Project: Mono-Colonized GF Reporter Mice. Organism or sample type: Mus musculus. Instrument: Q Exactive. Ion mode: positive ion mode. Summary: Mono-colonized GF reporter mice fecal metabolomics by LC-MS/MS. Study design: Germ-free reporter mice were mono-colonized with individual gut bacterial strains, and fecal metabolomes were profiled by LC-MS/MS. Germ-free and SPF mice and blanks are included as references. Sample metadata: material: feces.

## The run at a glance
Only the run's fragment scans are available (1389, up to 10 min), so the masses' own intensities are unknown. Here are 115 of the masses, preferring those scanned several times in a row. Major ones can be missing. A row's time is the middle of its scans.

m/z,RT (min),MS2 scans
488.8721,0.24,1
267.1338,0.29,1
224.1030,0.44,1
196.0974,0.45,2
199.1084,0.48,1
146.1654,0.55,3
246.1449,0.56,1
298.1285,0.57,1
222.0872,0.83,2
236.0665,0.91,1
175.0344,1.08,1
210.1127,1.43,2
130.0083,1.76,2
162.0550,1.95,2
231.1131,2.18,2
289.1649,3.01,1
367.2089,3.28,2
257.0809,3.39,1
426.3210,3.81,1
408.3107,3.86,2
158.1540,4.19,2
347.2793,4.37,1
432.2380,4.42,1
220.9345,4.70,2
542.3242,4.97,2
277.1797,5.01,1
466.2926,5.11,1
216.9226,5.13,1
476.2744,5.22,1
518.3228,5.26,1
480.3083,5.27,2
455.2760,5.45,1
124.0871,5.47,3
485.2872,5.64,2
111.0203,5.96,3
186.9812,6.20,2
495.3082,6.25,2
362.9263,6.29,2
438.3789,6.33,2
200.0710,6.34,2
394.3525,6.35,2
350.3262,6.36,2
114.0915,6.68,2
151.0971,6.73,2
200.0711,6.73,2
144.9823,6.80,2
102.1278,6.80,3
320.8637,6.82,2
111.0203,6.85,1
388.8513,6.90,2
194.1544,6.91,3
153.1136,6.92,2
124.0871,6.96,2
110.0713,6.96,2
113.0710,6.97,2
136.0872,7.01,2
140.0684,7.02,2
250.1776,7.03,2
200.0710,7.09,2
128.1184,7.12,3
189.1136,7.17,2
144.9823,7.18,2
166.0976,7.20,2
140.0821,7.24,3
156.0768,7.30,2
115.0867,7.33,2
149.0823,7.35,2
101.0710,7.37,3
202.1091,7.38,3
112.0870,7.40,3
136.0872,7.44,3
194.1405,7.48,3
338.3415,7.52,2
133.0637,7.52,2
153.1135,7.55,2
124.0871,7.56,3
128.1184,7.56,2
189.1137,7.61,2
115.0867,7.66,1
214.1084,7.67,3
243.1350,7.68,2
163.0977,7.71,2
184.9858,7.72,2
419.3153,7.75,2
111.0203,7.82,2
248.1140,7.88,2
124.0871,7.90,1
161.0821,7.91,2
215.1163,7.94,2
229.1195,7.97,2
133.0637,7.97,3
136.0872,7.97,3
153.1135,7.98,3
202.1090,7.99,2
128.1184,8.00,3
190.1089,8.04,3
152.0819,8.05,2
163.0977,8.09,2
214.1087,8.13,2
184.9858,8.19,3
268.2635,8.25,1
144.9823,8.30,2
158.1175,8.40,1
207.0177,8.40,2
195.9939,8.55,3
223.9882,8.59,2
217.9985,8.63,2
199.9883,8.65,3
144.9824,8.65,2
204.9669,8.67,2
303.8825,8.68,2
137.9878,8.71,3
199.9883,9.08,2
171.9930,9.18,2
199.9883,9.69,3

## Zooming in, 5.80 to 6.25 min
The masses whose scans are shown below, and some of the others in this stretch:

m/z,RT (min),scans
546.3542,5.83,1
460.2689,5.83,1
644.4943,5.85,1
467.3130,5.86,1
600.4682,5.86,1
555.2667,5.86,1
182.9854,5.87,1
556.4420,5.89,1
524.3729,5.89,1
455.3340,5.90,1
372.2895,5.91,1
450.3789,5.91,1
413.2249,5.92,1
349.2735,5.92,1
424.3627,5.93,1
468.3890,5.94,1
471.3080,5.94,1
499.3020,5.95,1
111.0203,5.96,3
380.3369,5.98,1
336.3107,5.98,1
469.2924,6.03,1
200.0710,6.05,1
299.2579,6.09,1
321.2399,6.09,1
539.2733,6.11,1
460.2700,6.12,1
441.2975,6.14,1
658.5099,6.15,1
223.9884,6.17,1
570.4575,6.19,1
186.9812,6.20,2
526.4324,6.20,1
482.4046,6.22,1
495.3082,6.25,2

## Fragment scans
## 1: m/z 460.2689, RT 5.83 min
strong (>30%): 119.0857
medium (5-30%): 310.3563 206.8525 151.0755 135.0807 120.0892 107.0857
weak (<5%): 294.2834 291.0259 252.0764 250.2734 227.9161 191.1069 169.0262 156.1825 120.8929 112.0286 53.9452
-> Ion formula probably C26H38NO6+. A better scan would help confirm this.
Peak assignments:
191.1069 C12H15O2+
151.0755 C9H11O2+
135.0807 C9H11O+
119.0857 C9H11+
107.0857 C8H11+

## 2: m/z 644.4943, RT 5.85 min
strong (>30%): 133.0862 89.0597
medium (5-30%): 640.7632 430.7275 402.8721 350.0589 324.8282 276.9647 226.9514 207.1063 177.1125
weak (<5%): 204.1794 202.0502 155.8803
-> [M+NH4]+ of C32H66O11; a weak lead is CCCCCCCCCCCCOCCOCCOCCOCCOCCOCCOCCOCCOCCOCCO or something close to it. Class: Organooxygen compounds.
Peak assignments:
177.1125 C8H17O4+
133.0862 C6H13O3+
89.0597 C4H9O2+

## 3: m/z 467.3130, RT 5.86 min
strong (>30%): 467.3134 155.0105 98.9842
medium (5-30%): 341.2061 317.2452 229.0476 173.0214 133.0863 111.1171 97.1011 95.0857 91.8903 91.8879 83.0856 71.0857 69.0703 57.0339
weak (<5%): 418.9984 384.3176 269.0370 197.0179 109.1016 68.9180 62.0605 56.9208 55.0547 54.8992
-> Tentatively the lipid LPA 20:0 (C23H47O7P, [M+H]+).
Peak assignments:
467.3134 C23H48O7P+ precursor
229.0476 C6H14O7P+
173.0214 C3H10O6P+
155.0105 C3H8O5P+
133.0863 C6H13O3+
111.1171 C8H15+
109.1016 C8H13+
98.9842 H4O4P+
97.1011 C7H13+
95.0857 C7H11+
83.0856 C6H11+
71.0857 C5H11+
69.0703 C5H9+
57.0339 C3H5O+
55.0547 C4H7+

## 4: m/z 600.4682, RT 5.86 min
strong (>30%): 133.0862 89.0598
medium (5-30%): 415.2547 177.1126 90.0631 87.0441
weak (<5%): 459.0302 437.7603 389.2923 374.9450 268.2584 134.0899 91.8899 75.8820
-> [M+NH4]+ of C30H62O10; probably Polidocanol, CCCCCCCCCCCCOCCOCCOCCOCCOCCOCCOCCOCCOCCO or a near isomer.
Peak assignments:
415.2547 C18H39O10+ loss of C12H27N
177.1126 C8H17O4+
133.0862 C6H13O3+
89.0598 C4H9O2+
87.0441 C4H7O2+

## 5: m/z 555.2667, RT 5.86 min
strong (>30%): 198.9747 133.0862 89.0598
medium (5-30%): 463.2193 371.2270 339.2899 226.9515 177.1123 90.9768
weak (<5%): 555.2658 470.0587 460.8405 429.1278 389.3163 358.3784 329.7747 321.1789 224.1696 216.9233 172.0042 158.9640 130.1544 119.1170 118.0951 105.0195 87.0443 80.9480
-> By mass alone: 133.0862 C6H13O3+, 89.0598 C4H9O2+. Possible markers: 133.0862 (polyethylene glycol unit), 89.0598 (polyethylene glycol unit).

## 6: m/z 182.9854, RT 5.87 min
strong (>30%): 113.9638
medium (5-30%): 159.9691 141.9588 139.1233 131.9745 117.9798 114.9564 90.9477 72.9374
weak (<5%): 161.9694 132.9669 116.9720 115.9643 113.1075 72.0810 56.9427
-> Reads as inorganic or metal-containing ion.

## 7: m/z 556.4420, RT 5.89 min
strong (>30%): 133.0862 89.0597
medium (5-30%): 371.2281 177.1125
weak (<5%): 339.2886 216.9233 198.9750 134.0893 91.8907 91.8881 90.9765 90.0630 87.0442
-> [M+NH4]+ of C28H58O9; probably Octaethylene glycol monododecyl ether, CCCCCCCCCCCCOCCOCCOCCOCCOCCOCCOCCOCCO or a near isomer.
Peak assignments:
371.2281 C16H35O9+ loss of C12H27N
177.1125 C8H17O4+
133.0862 C6H13O3+
89.0597 C4H9O2+

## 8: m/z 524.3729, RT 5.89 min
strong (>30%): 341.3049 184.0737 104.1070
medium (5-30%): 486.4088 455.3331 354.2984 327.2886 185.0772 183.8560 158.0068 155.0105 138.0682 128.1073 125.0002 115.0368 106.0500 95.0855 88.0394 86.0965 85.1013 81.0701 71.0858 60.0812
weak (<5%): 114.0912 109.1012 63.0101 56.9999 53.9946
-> LPC 18:0, C26H54NO7P, [M+H]+; lysophosphatidylcholine by its class-specific fragments.
Peak assignments:
341.3049 C21H41O3+ loss of C5H14NO4P
184.0737 C5H15NO4P+
155.0105 C3H8O5P+
128.1073 C7H14NO+
125.0002 C2H6O4P+
114.0912 C6H12NO+
109.1012 C8H13+
106.0500 C3H8NO3+
104.1070 C5H14NO+
95.0855 C7H11+
88.0394 C3H6NO2+
86.0965 C5H12N+
85.1013 C6H13+
81.0701 C6H9+
71.0858 C5H11+
60.0812 C3H10N+

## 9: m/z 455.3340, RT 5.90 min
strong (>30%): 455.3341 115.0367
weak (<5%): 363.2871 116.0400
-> C24H48NaO6+; most likely C24H48O6 as [M+Na]+. No structure assigned. Class: Fatty Acyls.
Peak assignments:
455.3341 C24H48NaO6+ precursor
363.2871 C21H40NaO3+ loss of C3H8O3
115.0367 C3H8NaO3+

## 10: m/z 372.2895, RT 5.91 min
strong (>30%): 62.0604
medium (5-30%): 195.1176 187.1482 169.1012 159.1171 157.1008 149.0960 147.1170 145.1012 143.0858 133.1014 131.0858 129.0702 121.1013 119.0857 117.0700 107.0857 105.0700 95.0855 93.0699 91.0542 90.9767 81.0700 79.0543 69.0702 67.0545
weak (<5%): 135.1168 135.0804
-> Level 3: NAE 22:6 | C24H37NO2 | [M+H]+.
Peak assignments:
195.1176 C15H15+
187.1482 C14H19+ loss of C10H19NO2
169.1012 C13H13+
159.1171 C12H15+
157.1008 C12H13+
149.0960 C10H13O+
147.1170 C11H15+
145.1012 C11H13+
143.0858 C11H11+
135.1168 C10H15+
135.0804 C9H11O+
133.1014 C10H13+
131.0858 C10H11+
129.0702 C10H9+
121.1013 C9H13+
119.0857 C9H11+
117.0700 C9H9+
107.0857 C8H11+
105.0700 C8H9+
95.0855 C7H11+
93.0699 C7H9+
91.0542 C7H7+
81.0700 C6H9+
79.0543 C6H7+
69.0702 C5H9+
67.0545 C5H7+
62.0604 C2H8NO+

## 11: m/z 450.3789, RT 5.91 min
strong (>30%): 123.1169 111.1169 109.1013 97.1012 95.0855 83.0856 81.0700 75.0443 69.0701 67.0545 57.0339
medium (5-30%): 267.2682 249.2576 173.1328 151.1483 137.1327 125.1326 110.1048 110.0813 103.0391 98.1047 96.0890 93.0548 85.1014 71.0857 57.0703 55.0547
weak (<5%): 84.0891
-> Appears at about the same time as scan 9, and together they fit one molecule, C24H48O6, as [M+Na]+ there and [M+NH4]+ here. So this ion is probably C24H52NO6+.
Peak assignments:
173.1328 C13H17+
151.1483 C11H19+
137.1327 C10H17+
125.1326 C9H17+
123.1169 C9H15+
111.1169 C8H15+
109.1013 C8H13+
103.0391 C4H7O3+
97.1012 C7H13+
95.0855 C7H11+
93.0548 C3H9O3+
85.1014 C6H13+
83.0856 C6H11+
81.0700 C6H9+
75.0443 C3H7O2+
71.0857 C5H11+
69.0701 C5H9+
67.0545 C5H7+
57.0703 C4H9+
57.0339 C3H5O+
55.0547 C4H7+

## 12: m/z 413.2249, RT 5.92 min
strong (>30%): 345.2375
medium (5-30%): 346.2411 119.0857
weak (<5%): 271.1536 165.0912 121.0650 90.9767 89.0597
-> By mass alone: 119.0857 C9H11+. Tentative formulas, best first: C24H33N2O2S+, score 0.11.

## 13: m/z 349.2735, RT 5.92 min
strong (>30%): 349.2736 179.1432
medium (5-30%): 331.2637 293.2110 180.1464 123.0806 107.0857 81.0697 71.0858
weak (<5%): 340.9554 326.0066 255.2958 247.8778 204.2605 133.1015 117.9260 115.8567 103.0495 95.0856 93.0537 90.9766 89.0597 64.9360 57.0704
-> The ion is C22H37O3+.
Peak assignments:
349.2736 C22H37O3+ precursor
331.2637 C22H35O2+ loss of H2O
293.2110 C18H29O3+ loss of C4H8
179.1432 C12H19O+ loss of C10H18O2
133.1015 C10H13+
123.0806 C8H11O+
107.0857 C8H11+
95.0856 C7H11+
81.0697 C6H9+
71.0858 C5H11+

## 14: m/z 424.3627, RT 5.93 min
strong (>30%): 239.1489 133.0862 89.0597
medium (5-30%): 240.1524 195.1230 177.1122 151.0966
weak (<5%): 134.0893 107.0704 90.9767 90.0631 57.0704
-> [M+NH4]+ of C22H46O6; probably Laureth-5, CCCCCCCCCCCCOCCOCCOCCOCCOCCO or a near isomer.
Ranked candidates for C22H46O6 [M+NH4]+:
Laureth-5, CCCCCCCCCCCCOCCOCCOCCOCCOCCO 0.49
CCCCCCCCCCC(C)OCCOCCOCCOCCOCCO 0.17
CCCCCCCCCC(CC)OCCOCCOCCOCCOCCO 0.09
CCCCCCCC(CCCC)OCCOCCOCCOCCOCCO 0.04
other 0.21
Peak assignments:
239.1489 C10H23O6+ loss of C12H27N
195.1230 C8H19O5+
151.0966 C6H15O4+

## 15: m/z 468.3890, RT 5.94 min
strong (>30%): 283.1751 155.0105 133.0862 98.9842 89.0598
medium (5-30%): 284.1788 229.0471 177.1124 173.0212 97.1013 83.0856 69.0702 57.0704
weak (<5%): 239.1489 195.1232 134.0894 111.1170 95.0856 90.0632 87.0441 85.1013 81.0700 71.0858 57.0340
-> C24H54NO7+; most likely C24H50O7 as [M+NH4]+. No structure assigned.
Ranked candidates for C24H50O7 [M+NH4]+:
Hexaethylene glycol monododecyl ether, CCCCCCCCCCCCOCCOCCOCCOCCOCCOCCO 0.16
CCCCCCCC(CCCC)OCCOCCOCCOCCOCCOCCO 0.06
CCCCCCCCCCC(C)OCCOCCOCCOCCOCCOCCO (in silico) 0.05
other 0.73
Peak assignments:
283.1751 C12H27O7+ loss of C12H27N
97.1013 C7H13+
83.0856 C6H11+
71.0858 C5H11+
69.0702 C5H9+
57.0704 C4H9+

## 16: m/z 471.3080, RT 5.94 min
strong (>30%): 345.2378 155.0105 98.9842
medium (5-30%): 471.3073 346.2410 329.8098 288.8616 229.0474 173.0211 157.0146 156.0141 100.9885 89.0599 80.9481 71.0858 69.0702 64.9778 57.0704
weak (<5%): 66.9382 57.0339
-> Comes out with scan 9, and together they fit one molecule, C24H48O6, as [M+Na]+ there and [M+K]+ here. The ion is then C24H48KO6+.
Peak assignments:
471.3073 C24H48KO6+ precursor
229.0474 C8H14KO5+
173.0211 C5H10KO4+
155.0105 C5H8KO3+
98.9842 C2H4KO2+
71.0858 C5H11+
69.0702 C5H9+
57.0704 C4H9+
57.0339 C3H5O+

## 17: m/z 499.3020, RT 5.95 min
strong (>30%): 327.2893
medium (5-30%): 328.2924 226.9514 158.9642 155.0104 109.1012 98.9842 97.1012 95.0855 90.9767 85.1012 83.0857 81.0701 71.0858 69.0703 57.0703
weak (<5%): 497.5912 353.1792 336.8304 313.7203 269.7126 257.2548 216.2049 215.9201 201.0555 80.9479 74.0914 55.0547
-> Tentatively the lipid LPG 17:0 (C23H47O9P, [M+H]+).
Peak assignments:
327.2893 C20H39O3+ loss of C3H9O6P
155.0104 C3H8O5P+
109.1012 C8H13+
98.9842 H4O4P+
97.1012 C7H13+
95.0855 C7H11+
85.1012 C6H13+
83.0857 C6H11+
81.0701 C6H9+
71.0858 C5H11+
69.0703 C5H9+
57.0703 C4H9+
55.0547 C4H7+

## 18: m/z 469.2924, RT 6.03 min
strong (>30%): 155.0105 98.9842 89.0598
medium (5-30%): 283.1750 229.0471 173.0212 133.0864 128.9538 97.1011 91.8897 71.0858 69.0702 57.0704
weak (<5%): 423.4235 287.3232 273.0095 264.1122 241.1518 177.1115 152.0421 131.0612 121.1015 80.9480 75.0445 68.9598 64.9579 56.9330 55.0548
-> Tentatively the lipid LPG O-16:1 (C22H45O8P, [M+H]+).
Peak assignments:
229.0471 C6H14O7P+
177.1115 C8H17O4+
173.0212 C3H10O6P+
155.0105 C3H8O5P+
133.0864 C6H13O3+
98.9842 H4O4P+
97.1011 C7H13+
89.0598 C4H9O2+
75.0445 C3H7O2+
71.0858 C5H11+
69.0702 C5H9+
57.0704 C4H9+

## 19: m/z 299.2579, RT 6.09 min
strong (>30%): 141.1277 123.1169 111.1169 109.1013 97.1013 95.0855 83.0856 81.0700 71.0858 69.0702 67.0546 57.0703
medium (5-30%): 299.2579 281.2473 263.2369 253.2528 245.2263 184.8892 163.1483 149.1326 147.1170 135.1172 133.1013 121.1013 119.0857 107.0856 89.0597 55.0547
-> The ion is C18H35O3+. Class: Fatty Acyls.
Peak assignments:
299.2579 C18H35O3+ precursor
281.2473 C18H33O2+ loss of H2O
263.2369 C18H31O+ loss of 2 H2O
253.2528 C17H33O+ loss of CH2O2
245.2263 C18H29+ loss of 3 H2O
163.1483 C12H19+
149.1326 C11H17+
147.1170 C11H15+
141.1277 C9H17O+ loss of C9H18O2
135.1172 C10H15+
133.1013 C10H13+
123.1169 C9H15+ loss of C9H20O3
121.1013 C9H13+
119.0857 C9H11+
111.1169 C8H15+ loss of C10H20O3
109.1013 C8H13+ loss of C10H22O3
107.0856 C8H11+
97.1013 C7H13+
95.0855 C7H11+
83.0856 C6H11+
81.0700 C6H9+
71.0858 C5H11+
69.0702 C5H9+
67.0546 C5H7+
57.0703 C4H9+
55.0547 C4H7+

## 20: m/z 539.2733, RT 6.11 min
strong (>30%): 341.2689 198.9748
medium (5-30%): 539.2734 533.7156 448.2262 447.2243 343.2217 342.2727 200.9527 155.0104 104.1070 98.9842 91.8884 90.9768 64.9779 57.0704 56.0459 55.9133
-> By mass alone: 104.1070 C5H14NO+, 57.0704 C4H9+. Tentative formulas, best first: C28H40N2NaO7+, score 0.09.

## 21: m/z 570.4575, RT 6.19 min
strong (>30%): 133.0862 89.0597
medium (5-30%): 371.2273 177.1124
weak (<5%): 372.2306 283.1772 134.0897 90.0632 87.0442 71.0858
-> C29H64NO9+; most likely C29H60O9 as [M+NH4]+. No structure assigned.
Ranked candidates for C29H60O9 [M+NH4]+:
CCCCCCCCCCCC(C)OCCOCCOCCOCCOCCOCCOCCOCCO 0.26
CCCCCCCCCCCCCOCCOCCOCCOCCOCCOCCOCCOCCO 0.14
CCCCCCCCCCC(CC)OCCOCCOCCOCCOCCOCCOCCOCCO (in silico) 0.04
CCCCCCC(CCCCCC)OCCOCCOCCOCCOCCOCCOCCOCCO (in silico) 0.03
other 0.53
Peak assignments:
371.2273 C16H35O9+ loss of C13H29N
177.1124 C8H17O4+
133.0862 C6H13O3+
89.0597 C4H9O2+

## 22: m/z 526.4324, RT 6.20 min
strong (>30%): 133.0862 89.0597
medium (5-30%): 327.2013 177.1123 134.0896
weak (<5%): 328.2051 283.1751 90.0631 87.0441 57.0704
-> C27H60NO8+; most likely C27H56O8 as [M+NH4]+. No structure assigned.
Ranked candidates for C27H56O8 [M+NH4]+:
CCCCCCCCCCCCCOCCOCCOCCOCCOCCOCCOCCO 0.19
CCCCCCCCCCCC(C)OCCOCCOCCOCCOCCOCCOCCO (in silico) 0.10
other 0.71
Peak assignments:
327.2013 C14H31O8+ loss of C13H29N

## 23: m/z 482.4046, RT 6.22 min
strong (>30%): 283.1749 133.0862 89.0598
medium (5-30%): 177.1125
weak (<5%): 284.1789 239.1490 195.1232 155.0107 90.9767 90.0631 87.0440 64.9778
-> C25H56NO7+; most likely C25H52O7 as [M+NH4]+. No structure assigned. Class: Organooxygen compounds.
Ranked candidates for C25H52O7 [M+NH4]+:
CCCCCCCCCCCCCOCCOCCOCCOCCOCCOCCO 0.28
CCCCCCCCCCCC(C)OCCOCCOCCOCCOCCOCCO (in silico) 0.06
other 0.66
Peak assignments:
283.1749 C12H27O7+ loss of C13H29N

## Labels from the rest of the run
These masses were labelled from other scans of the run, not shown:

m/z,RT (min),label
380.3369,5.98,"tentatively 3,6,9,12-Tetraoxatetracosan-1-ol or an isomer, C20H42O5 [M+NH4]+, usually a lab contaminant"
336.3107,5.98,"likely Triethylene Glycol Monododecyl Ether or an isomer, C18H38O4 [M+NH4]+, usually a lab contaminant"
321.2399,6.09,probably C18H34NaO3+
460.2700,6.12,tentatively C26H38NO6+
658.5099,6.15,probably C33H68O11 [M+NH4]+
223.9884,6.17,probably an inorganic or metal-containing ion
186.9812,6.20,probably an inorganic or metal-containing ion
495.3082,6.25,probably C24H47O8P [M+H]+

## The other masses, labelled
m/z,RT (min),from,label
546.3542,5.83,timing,probably [M+Na]+ of the molecule that gives 524.3729 (LPC 18:0)
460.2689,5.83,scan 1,tentatively C26H38NO6+
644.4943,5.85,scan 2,"tentatively CCCCCCCCCCCCOCCOCCOCCOCCOCCOCCOCCOCCOCCOCCO or an isomer, C32H66O11 [M+NH4]+, usually a lab contaminant"
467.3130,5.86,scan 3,"tentatively LPA 20:0, C23H47O7P [M+H]+"
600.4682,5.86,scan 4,"likely Polidocanol or an isomer, C30H62O10 [M+NH4]+, usually a lab contaminant"
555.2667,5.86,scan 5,unlabelled
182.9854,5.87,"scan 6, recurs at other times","probably an inorganic or metal-containing ion (perhaps background, or a peak's tail)"
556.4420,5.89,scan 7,"likely Octaethylene glycol monododecyl ether or an isomer, C28H58O9 [M+NH4]+, usually a lab contaminant"
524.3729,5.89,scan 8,"LPC 18:0, C26H54NO7P [M+H]+"
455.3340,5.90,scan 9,probably C24H48O6 [M+Na]+
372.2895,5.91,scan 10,"NAE 22:6, C24H37NO2 [M+H]+"
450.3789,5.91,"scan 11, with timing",probably [M+NH4]+ of the molecule that gives 455.3340 (C24H48O6)
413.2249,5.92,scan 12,unlabelled
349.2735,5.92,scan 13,C22H37O3+
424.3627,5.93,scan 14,"likely Laureth-5 or an isomer, C22H46O6 [M+NH4]+, usually a lab contaminant"
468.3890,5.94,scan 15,probably C24H50O7 [M+NH4]+
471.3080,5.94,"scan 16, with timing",probably [M+K]+ of the molecule that gives 455.3340 (C24H48O6)
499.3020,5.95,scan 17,"tentatively LPG 17:0, C23H47O9P [M+H]+"
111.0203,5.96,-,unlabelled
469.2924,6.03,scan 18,"tentatively LPG O-16:1, C22H45O8P [M+H]+"
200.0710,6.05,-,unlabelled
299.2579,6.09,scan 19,C18H35O3+
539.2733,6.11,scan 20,unlabelled
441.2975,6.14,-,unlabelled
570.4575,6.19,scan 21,"probably C29H60O9 [M+NH4]+, in a PEG-type series, so probably a contaminant"
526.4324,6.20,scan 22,"probably C27H56O8 [M+NH4]+, in a PEG-type series, so probably a contaminant"
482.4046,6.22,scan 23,"probably C25H52O7 [M+NH4]+, in a PEG-type series, so probably a contaminant"

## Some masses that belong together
- At 5.89 min, 2 masses probably come from one molecule, LPC 18:0 (C26H54NO7P): 524.3729 [M+H]+ and 546.3542 [M+Na]+.
- At 5.90 min, 3 masses probably come from one molecule, C24H48O6: 455.3340 [M+Na]+, 450.3789 [M+NH4]+ and 471.3080 [M+K]+.